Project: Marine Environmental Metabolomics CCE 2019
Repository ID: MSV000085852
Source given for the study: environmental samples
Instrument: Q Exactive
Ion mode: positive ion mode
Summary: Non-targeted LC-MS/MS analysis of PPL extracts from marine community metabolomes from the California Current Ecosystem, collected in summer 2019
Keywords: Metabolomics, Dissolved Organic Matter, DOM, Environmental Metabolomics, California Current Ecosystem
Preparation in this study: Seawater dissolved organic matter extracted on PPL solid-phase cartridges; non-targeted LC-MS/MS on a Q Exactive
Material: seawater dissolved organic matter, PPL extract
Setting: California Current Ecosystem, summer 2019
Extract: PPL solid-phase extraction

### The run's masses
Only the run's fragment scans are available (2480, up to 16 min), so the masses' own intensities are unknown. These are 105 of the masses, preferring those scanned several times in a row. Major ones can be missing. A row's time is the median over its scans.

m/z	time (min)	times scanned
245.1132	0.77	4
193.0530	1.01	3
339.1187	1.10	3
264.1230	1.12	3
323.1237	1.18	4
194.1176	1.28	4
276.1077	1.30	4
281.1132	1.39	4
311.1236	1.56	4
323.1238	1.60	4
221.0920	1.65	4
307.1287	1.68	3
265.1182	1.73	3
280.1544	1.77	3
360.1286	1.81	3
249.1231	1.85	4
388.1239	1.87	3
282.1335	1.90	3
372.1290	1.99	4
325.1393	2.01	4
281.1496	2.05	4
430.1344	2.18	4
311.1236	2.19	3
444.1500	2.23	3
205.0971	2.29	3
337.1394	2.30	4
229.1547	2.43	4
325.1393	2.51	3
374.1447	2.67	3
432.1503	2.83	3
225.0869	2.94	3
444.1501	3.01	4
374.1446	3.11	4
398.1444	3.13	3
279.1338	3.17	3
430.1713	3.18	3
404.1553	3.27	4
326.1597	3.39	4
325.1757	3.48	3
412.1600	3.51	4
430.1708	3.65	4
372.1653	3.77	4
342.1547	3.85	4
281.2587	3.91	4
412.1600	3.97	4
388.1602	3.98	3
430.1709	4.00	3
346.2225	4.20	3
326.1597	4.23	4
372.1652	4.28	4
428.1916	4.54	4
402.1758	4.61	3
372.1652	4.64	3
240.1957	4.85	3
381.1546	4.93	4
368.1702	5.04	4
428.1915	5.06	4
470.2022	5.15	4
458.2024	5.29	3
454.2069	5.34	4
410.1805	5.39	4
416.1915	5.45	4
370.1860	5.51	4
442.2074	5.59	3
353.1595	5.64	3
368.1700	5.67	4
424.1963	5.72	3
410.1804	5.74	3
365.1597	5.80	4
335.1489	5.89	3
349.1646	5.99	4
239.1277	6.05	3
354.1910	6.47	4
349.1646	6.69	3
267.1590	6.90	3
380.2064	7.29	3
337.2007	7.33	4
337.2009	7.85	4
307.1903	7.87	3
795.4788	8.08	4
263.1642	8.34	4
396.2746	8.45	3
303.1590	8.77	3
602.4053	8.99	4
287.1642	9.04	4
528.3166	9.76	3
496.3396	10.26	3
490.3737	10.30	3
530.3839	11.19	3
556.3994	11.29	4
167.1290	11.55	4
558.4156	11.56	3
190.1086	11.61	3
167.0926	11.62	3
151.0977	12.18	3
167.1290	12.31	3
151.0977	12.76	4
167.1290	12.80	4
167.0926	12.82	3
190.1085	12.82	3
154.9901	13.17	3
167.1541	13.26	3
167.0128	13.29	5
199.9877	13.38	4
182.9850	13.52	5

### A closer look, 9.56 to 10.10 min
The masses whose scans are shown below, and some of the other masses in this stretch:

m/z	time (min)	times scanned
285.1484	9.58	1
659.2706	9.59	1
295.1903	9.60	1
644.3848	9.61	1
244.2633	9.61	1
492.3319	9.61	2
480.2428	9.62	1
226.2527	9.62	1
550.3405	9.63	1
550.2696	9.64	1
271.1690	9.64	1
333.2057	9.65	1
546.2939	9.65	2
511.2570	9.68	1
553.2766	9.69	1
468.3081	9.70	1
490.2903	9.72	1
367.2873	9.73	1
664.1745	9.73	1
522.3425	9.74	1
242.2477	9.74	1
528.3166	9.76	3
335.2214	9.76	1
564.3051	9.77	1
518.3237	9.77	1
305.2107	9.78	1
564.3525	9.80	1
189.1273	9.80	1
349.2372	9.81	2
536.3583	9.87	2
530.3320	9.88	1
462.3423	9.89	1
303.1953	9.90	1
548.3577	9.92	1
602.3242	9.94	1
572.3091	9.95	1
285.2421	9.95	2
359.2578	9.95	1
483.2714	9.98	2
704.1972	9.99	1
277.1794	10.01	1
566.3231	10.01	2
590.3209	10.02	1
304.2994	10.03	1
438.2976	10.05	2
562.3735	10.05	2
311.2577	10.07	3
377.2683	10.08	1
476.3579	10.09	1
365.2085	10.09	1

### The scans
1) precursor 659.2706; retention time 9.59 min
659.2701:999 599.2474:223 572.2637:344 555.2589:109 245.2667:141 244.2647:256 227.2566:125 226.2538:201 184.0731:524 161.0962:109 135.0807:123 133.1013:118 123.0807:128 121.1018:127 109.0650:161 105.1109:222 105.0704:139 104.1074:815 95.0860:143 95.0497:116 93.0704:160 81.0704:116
Fragments with one fitting formula: 161.0962 C11H13O+, 135.0807 C9H11O+, 123.0807 C8H11O+, 109.0650 C7H9O+, 105.0704 C8H9+, 104.1074 C5H14NO+, 95.0860 C7H11+, 95.0497 C6H7O+, 93.0704 C7H9+, 81.0704 C6H9+. Possible markers: 104.1074 (choline). Ranked ion formulas (unconfirmed): C35H39N4O9+, score 0.18. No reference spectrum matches.

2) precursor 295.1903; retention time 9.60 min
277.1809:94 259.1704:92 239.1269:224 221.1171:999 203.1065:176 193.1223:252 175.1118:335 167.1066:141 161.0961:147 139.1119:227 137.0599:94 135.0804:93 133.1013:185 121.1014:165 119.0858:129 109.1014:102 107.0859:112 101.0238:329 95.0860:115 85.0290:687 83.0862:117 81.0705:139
Ion C17H27O4+, likely [M+H]+ of C17H26O4; structure open.
Annotated peaks: m/z 277.1809 C17H25O3+ loss of H2O; m/z 259.1704 C17H23O2+ loss of 2 H2O; m/z 221.1171 C13H17O3+ loss of C4H10O; m/z 193.1223 C12H17O2+; m/z 175.1118 C12H15O+; m/z 167.1066 C10H15O2+; m/z 161.0961 C11H13O+; m/z 139.1119 C9H15O+; m/z 137.0599 C8H9O2+; m/z 135.0804 C9H11O+; m/z 119.0858 C9H11+; m/z 109.1014 C8H13+; m/z 107.0859 C8H11+; m/z 101.0238 C4H5O3+; m/z 95.0860 C7H11+; m/z 85.0290 C4H5O2+; m/z 83.0862 C6H11+; m/z 81.0705 C6H9+

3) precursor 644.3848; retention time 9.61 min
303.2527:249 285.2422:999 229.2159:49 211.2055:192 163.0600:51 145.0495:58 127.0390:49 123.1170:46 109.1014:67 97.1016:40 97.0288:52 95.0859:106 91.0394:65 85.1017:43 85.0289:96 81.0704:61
The ion is C29H58NO14+.

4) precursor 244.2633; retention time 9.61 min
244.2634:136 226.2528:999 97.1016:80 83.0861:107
A weak lead: SPB 15:0;O, C15H33NO, [M+H]+.
Annotated peaks: m/z 244.2634 precursor; m/z 226.2528 C15H32N+ loss of H2O; m/z 97.1016 C7H13+; m/z 83.0861 C6H11+

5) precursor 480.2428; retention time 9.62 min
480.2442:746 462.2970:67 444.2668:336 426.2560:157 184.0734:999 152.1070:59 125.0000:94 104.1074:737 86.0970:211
Neutral losses: HCl to 444.2668. Fragments with one fitting formula: 152.1070 C9H14NO+, 104.1074 C5H14NO+, 86.0970 C5H12N+. Possible markers: 104.1074 (choline). No confident formula. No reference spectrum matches.

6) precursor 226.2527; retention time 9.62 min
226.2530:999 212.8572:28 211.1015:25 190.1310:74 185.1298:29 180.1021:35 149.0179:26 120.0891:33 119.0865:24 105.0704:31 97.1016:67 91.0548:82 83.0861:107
The ion is C15H32N+.

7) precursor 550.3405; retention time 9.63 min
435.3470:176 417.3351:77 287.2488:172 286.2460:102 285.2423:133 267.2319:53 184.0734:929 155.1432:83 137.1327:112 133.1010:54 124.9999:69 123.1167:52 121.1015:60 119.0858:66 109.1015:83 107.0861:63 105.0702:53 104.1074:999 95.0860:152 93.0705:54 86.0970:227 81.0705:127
Fragments with one fitting formula: 155.1432 C10H19O+, 137.1327 C10H17+, 123.1167 C9H15+, 119.0858 C9H11+, 109.1015 C8H13+, 107.0861 C8H11+, 105.0702 C8H9+, 104.1074 C5H14NO+, 95.0860 C7H11+, 93.0705 C7H9+, 86.0970 C5H12N+, 81.0705 C6H9+. Possible markers: 104.1074 (choline). No confident formula. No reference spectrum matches.

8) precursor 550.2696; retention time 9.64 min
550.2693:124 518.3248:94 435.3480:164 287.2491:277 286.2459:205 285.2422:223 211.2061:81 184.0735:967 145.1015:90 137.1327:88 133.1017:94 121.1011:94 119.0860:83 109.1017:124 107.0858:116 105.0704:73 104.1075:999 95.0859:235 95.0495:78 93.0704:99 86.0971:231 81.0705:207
Fragments with one fitting formula: 137.1327 C10H17+, 119.0860 C9H11+, 109.1017 C8H13+, 107.0858 C8H11+, 105.0704 C8H9+, 104.1075 C5H14NO+, 95.0859 C7H11+, 95.0495 C6H7O+, 93.0704 C7H9+, 86.0971 C5H12N+, 81.0705 C6H9+. Possible markers: 104.1075 (choline). Ranked ion formulas (unconfirmed): C34H36N3O4+, score 0.36. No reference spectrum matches.

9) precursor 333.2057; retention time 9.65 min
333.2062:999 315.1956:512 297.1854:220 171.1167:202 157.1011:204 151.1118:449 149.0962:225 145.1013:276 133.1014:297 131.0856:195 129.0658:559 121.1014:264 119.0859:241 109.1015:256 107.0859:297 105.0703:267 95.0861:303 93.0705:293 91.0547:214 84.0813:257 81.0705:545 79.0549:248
Neutral losses: H2O to 315.1956, 2 H2O to 297.1854. Fragments with one fitting formula: 151.1118 C10H15O+, 149.0962 C10H13O+, 131.0856 C10H11+, 129.0658 C5H9N2O2+, 119.0859 C9H11+, 109.1015 C8H13+, 107.0859 C8H11+, 105.0703 C8H9+, 95.0861 C7H11+, 93.0705 C7H9+, 91.0547 C7H7+, 84.0813 C5H10N+, 81.0705 C6H9+, 79.0549 C6H7+. Possible markers: 91.0547 (benzyl or tropylium), 84.0813 (lysine or pipecolate immonium). No confident formula. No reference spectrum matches.

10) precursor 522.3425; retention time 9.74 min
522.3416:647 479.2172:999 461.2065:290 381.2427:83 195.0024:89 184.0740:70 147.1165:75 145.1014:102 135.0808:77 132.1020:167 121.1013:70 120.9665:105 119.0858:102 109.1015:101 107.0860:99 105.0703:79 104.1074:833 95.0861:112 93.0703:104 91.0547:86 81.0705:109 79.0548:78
Ion C29H48NO7+, likely [M+H]+ of C29H47NO7; structure open. A better scan would help confirm this.
Annotated peaks: m/z 522.3416 precursor; m/z 147.1165 C11H15+; m/z 135.0808 C9H11O+; m/z 132.1020 C6H14NO2+; m/z 119.0858 C9H11+; m/z 109.1015 C8H13+; m/z 107.0860 C8H11+; m/z 105.0703 C8H9+; m/z 104.1074 C5H14NO+; m/z 95.0861 C7H11+; m/z 93.0703 C7H9+; m/z 91.0547 C7H7+; m/z 81.0705 C6H9+; m/z 79.0548 C6H7+

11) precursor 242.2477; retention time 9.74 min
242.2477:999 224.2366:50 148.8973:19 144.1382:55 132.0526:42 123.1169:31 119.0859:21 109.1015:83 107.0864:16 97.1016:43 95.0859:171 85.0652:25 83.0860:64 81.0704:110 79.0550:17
Ion C15H32NO+, likely [M+H]+ of C15H31NO; structure open.
Chance of each structure for C15H31NO [M+H]+: 2-aminopentadec-4-en-1-ol, CCCCCCCCCCC=CCC(N)CO 0.31; 15-aminopentadecan-2-one, CC(=O)CCCCCCCCCCCCCN 0.20; something else 0.49
Annotated peaks: m/z 242.2477 precursor; m/z 144.1382 C8H18NO+ loss of C7H14; m/z 123.1169 C9H15+; m/z 109.1015 C8H13+; m/z 107.0864 C8H11+; m/z 97.1016 C7H13+; m/z 95.0859 C7H11+; m/z 85.0652 C5H9O+; m/z 83.0860 C6H11+; m/z 81.0704 C6H9+; m/z 79.0550 C6H7+

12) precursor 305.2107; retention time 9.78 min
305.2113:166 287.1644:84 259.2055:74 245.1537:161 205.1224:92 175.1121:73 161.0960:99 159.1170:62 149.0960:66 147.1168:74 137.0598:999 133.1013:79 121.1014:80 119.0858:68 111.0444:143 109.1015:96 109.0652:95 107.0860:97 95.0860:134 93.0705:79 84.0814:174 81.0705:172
Formula only (level 4): ion C19H29O3+; adduct uncertain.
Annotated peaks: m/z 305.2113 precursor; m/z 259.2055 C18H27O+ loss of CH2O2; m/z 245.1537 C16H21O2+ loss of C3H8O; m/z 205.1224 C13H17O2+; m/z 175.1121 C12H15O+; m/z 161.0960 C11H13O+; m/z 159.1170 C12H15+; m/z 149.0960 C10H13O+; m/z 147.1168 C11H15+; m/z 137.0598 C8H9O2+; m/z 119.0858 C9H11+; m/z 111.0444 C6H7O2+; m/z 109.1015 C8H13+; m/z 109.0652 C7H9O+; m/z 107.0860 C8H11+; m/z 95.0860 C7H11+; m/z 93.0705 C7H9+; m/z 81.0705 C6H9+

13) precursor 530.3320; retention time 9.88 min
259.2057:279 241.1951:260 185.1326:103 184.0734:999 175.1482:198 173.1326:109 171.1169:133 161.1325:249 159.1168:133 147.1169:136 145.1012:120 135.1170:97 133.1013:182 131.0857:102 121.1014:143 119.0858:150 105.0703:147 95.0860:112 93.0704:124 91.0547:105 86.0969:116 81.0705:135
Fragments with one fitting formula: 173.1326 C13H17+, 171.1169 C13H15+, 161.1325 C12H17+, 159.1168 C12H15+, 147.1169 C11H15+, 135.1170 C10H15+, 131.0857 C10H11+, 119.0858 C9H11+, 105.0703 C8H9+, 95.0860 C7H11+, 93.0704 C7H9+, 91.0547 C7H7+, 86.0969 C5H12N+, 81.0705 C6H9+. No confident formula. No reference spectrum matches.

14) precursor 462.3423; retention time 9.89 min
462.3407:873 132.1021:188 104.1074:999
Fragments with one fitting formula: 132.1021 C6H14NO2+, 104.1074 C5H14NO+. Possible markers: 104.1074 (choline). Ranked ion formulas (unconfirmed): C24H48NO7+, score 0.83. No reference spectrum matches.

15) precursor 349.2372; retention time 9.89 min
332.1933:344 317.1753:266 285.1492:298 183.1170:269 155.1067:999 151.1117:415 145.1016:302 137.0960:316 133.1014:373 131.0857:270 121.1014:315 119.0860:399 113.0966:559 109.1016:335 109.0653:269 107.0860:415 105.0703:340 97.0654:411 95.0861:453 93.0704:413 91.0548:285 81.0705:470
Ion C21H33O4+, likely [M+H]+ of C21H32O4; structure open.
Annotated peaks: m/z 183.1170 C14H15+; m/z 155.1067 C9H15O2+; m/z 151.1117 C10H15O+; m/z 137.0960 C9H13O+; m/z 131.0857 C10H11+; m/z 119.0860 C9H11+; m/z 113.0966 C7H13O+; m/z 109.1016 C8H13+; m/z 109.0653 C7H9O+; m/z 107.0860 C8H11+; m/z 105.0703 C8H9+; m/z 97.0654 C6H9O+; m/z 95.0861 C7H11+; m/z 93.0704 C7H9+; m/z 91.0548 C7H7+; m/z 81.0705 C6H9+

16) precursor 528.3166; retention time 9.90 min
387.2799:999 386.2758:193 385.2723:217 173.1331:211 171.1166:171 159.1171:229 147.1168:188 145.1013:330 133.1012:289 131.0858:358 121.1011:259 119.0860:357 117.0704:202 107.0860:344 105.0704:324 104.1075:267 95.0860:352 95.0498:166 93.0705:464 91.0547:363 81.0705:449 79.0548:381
Best ion formula, uncertain: C27H46NO9+.
Annotated peaks: m/z 173.1331 C13H17+; m/z 171.1166 C13H15+; m/z 159.1171 C12H15+; m/z 147.1168 C11H15+; m/z 131.0858 C10H11+; m/z 119.0860 C9H11+; m/z 117.0704 C9H9+; m/z 107.0860 C8H11+; m/z 105.0704 C8H9+; m/z 95.0860 C7H11+; m/z 95.0498 C6H7O+; m/z 93.0705 C7H9+; m/z 91.0547 C7H7+; m/z 81.0705 C6H9+; m/z 79.0548 C6H7+

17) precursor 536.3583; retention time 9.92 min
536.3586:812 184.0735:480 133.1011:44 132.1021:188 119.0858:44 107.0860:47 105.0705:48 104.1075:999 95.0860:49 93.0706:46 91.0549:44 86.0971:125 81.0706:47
Ranked ion formulas (unconfirmed): C30H50NO7+, score 0.87. If C30H50NO7+: fragment formulas: 132.1021 C6H14NO2+, 119.0858 C9H11+, 107.0860 C8H11+, 105.0705 C8H9+, 104.1075 C5H14NO+, 95.0860 C7H11+, 93.0706 C7H9+, 91.0549 C7H7+, 86.0971 C5H12N+, 81.0706 C6H9+. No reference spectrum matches.

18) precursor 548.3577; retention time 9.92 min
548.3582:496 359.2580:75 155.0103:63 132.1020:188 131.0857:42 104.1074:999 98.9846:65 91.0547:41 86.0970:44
Fragments with one fitting formula: 132.1020 C6H14NO2+, 104.1074 C5H14NO+. Possible markers: 104.1074 (choline). No confident formula. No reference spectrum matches.

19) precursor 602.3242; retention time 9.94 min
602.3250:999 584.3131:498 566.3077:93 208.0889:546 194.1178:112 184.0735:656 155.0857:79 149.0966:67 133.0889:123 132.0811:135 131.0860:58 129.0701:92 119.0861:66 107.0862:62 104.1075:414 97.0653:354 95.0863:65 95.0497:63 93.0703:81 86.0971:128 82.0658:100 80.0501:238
Fragments with one fitting formula: 155.0857 C12H11+, 149.0966 C10H13O+, 132.0811 C9H10N+, 131.0860 C10H11+, 129.0701 C10H9+, 119.0861 C9H11+, 107.0862 C8H11+, 104.1075 C5H14NO+, 97.0653 C6H9O+, 95.0863 C7H11+, 95.0497 C6H7O+, 93.0703 C7H9+, 86.0971 C5H12N+, 82.0658 C5H8N+, 80.0501 C5H6N+. Possible markers: 104.1075 (choline). No confident formula. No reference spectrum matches.

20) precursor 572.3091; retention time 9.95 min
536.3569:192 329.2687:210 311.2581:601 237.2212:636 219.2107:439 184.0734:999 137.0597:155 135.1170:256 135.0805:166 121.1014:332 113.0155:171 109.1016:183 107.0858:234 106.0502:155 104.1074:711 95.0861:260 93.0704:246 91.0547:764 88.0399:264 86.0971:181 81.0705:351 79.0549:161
Fragments with one fitting formula: 135.1170 C10H15+, 135.0805 C9H11O+, 109.1016 C8H13+, 107.0858 C8H11+, 106.0502 C3H8NO3+, 104.1074 C5H14NO+, 95.0861 C7H11+, 93.0704 C7H9+, 91.0547 C7H7+, 88.0399 C3H6NO2+, 86.0971 C5H12N+, 81.0705 C6H9+, 79.0549 C6H7+. Possible markers: 104.1074 (choline), 91.0547 (benzyl or tropylium). No confident formula. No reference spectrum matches.

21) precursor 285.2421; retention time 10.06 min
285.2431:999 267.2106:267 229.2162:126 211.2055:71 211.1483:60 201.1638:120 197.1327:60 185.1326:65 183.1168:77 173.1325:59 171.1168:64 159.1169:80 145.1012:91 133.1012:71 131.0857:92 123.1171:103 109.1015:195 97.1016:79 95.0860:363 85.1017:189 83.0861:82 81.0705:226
The ion is C17H33O3+. A better scan would help confirm this.
Annotated peaks: m/z 285.2431 precursor; m/z 229.2162 C14H29O2+ loss of C3H4O; m/z 211.2055 C14H27O+ loss of C3H6O2; m/z 201.1638 C15H21+; m/z 131.0857 C10H11+; m/z 123.1171 C9H15+; m/z 109.1015 C8H13+; m/z 97.1016 C7H13+; m/z 95.0860 C7H11+; m/z 85.1017 C6H13+; m/z 83.0861 C6H11+; m/z 81.0705 C6H9+

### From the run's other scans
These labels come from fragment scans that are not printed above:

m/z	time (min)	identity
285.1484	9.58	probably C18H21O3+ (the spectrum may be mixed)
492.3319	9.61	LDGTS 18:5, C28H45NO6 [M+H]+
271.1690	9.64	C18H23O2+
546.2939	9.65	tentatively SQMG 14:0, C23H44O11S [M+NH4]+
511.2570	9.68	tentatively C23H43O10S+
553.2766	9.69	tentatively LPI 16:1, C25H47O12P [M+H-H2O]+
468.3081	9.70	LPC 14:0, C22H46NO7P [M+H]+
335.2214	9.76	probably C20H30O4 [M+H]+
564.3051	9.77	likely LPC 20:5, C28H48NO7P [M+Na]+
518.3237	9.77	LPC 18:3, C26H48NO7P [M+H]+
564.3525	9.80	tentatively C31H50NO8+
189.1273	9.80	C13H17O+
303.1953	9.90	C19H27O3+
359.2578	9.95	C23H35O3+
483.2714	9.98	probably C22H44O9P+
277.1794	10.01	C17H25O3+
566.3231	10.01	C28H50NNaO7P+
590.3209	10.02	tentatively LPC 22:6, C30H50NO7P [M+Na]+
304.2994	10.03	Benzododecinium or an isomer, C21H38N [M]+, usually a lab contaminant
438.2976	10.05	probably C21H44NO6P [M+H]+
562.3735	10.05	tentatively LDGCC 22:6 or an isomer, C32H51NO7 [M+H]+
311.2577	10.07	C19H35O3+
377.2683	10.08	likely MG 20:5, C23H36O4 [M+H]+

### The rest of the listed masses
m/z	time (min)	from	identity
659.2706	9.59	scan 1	unassigned
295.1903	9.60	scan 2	probably C17H26O4 [M+H]+
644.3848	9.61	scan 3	probably C29H58NO14+
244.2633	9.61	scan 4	tentatively SPB 15:0;O, C15H33NO [M+H]+
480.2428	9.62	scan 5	unassigned
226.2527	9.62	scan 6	probably C15H32N+
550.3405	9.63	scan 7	unassigned
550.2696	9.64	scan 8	unassigned
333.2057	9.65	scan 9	unassigned
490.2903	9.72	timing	probably [M+Na]+ of the molecule that gives 468.3081 (LPC 14:0)
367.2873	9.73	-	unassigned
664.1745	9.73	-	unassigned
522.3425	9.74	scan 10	probably C29H47NO7 [M+H]+
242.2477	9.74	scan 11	probably C15H31NO [M+H]+
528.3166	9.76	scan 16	tentatively C27H46NO9+
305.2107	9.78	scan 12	C19H29O3+
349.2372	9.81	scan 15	probably C21H32O4 [M+H]+
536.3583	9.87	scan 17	unassigned
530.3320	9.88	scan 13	unassigned
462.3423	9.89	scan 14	unassigned
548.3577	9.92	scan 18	unassigned
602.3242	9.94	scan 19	unassigned
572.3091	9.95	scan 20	unassigned
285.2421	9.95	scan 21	probably C17H33O3+
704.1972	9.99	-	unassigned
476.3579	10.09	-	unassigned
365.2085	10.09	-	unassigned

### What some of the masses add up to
- At 9.70 min, 2 masses probably come from one molecule, LPC 14:0 (C22H46NO7P): 468.3081 [M+H]+ and 490.2903 [M+Na]+.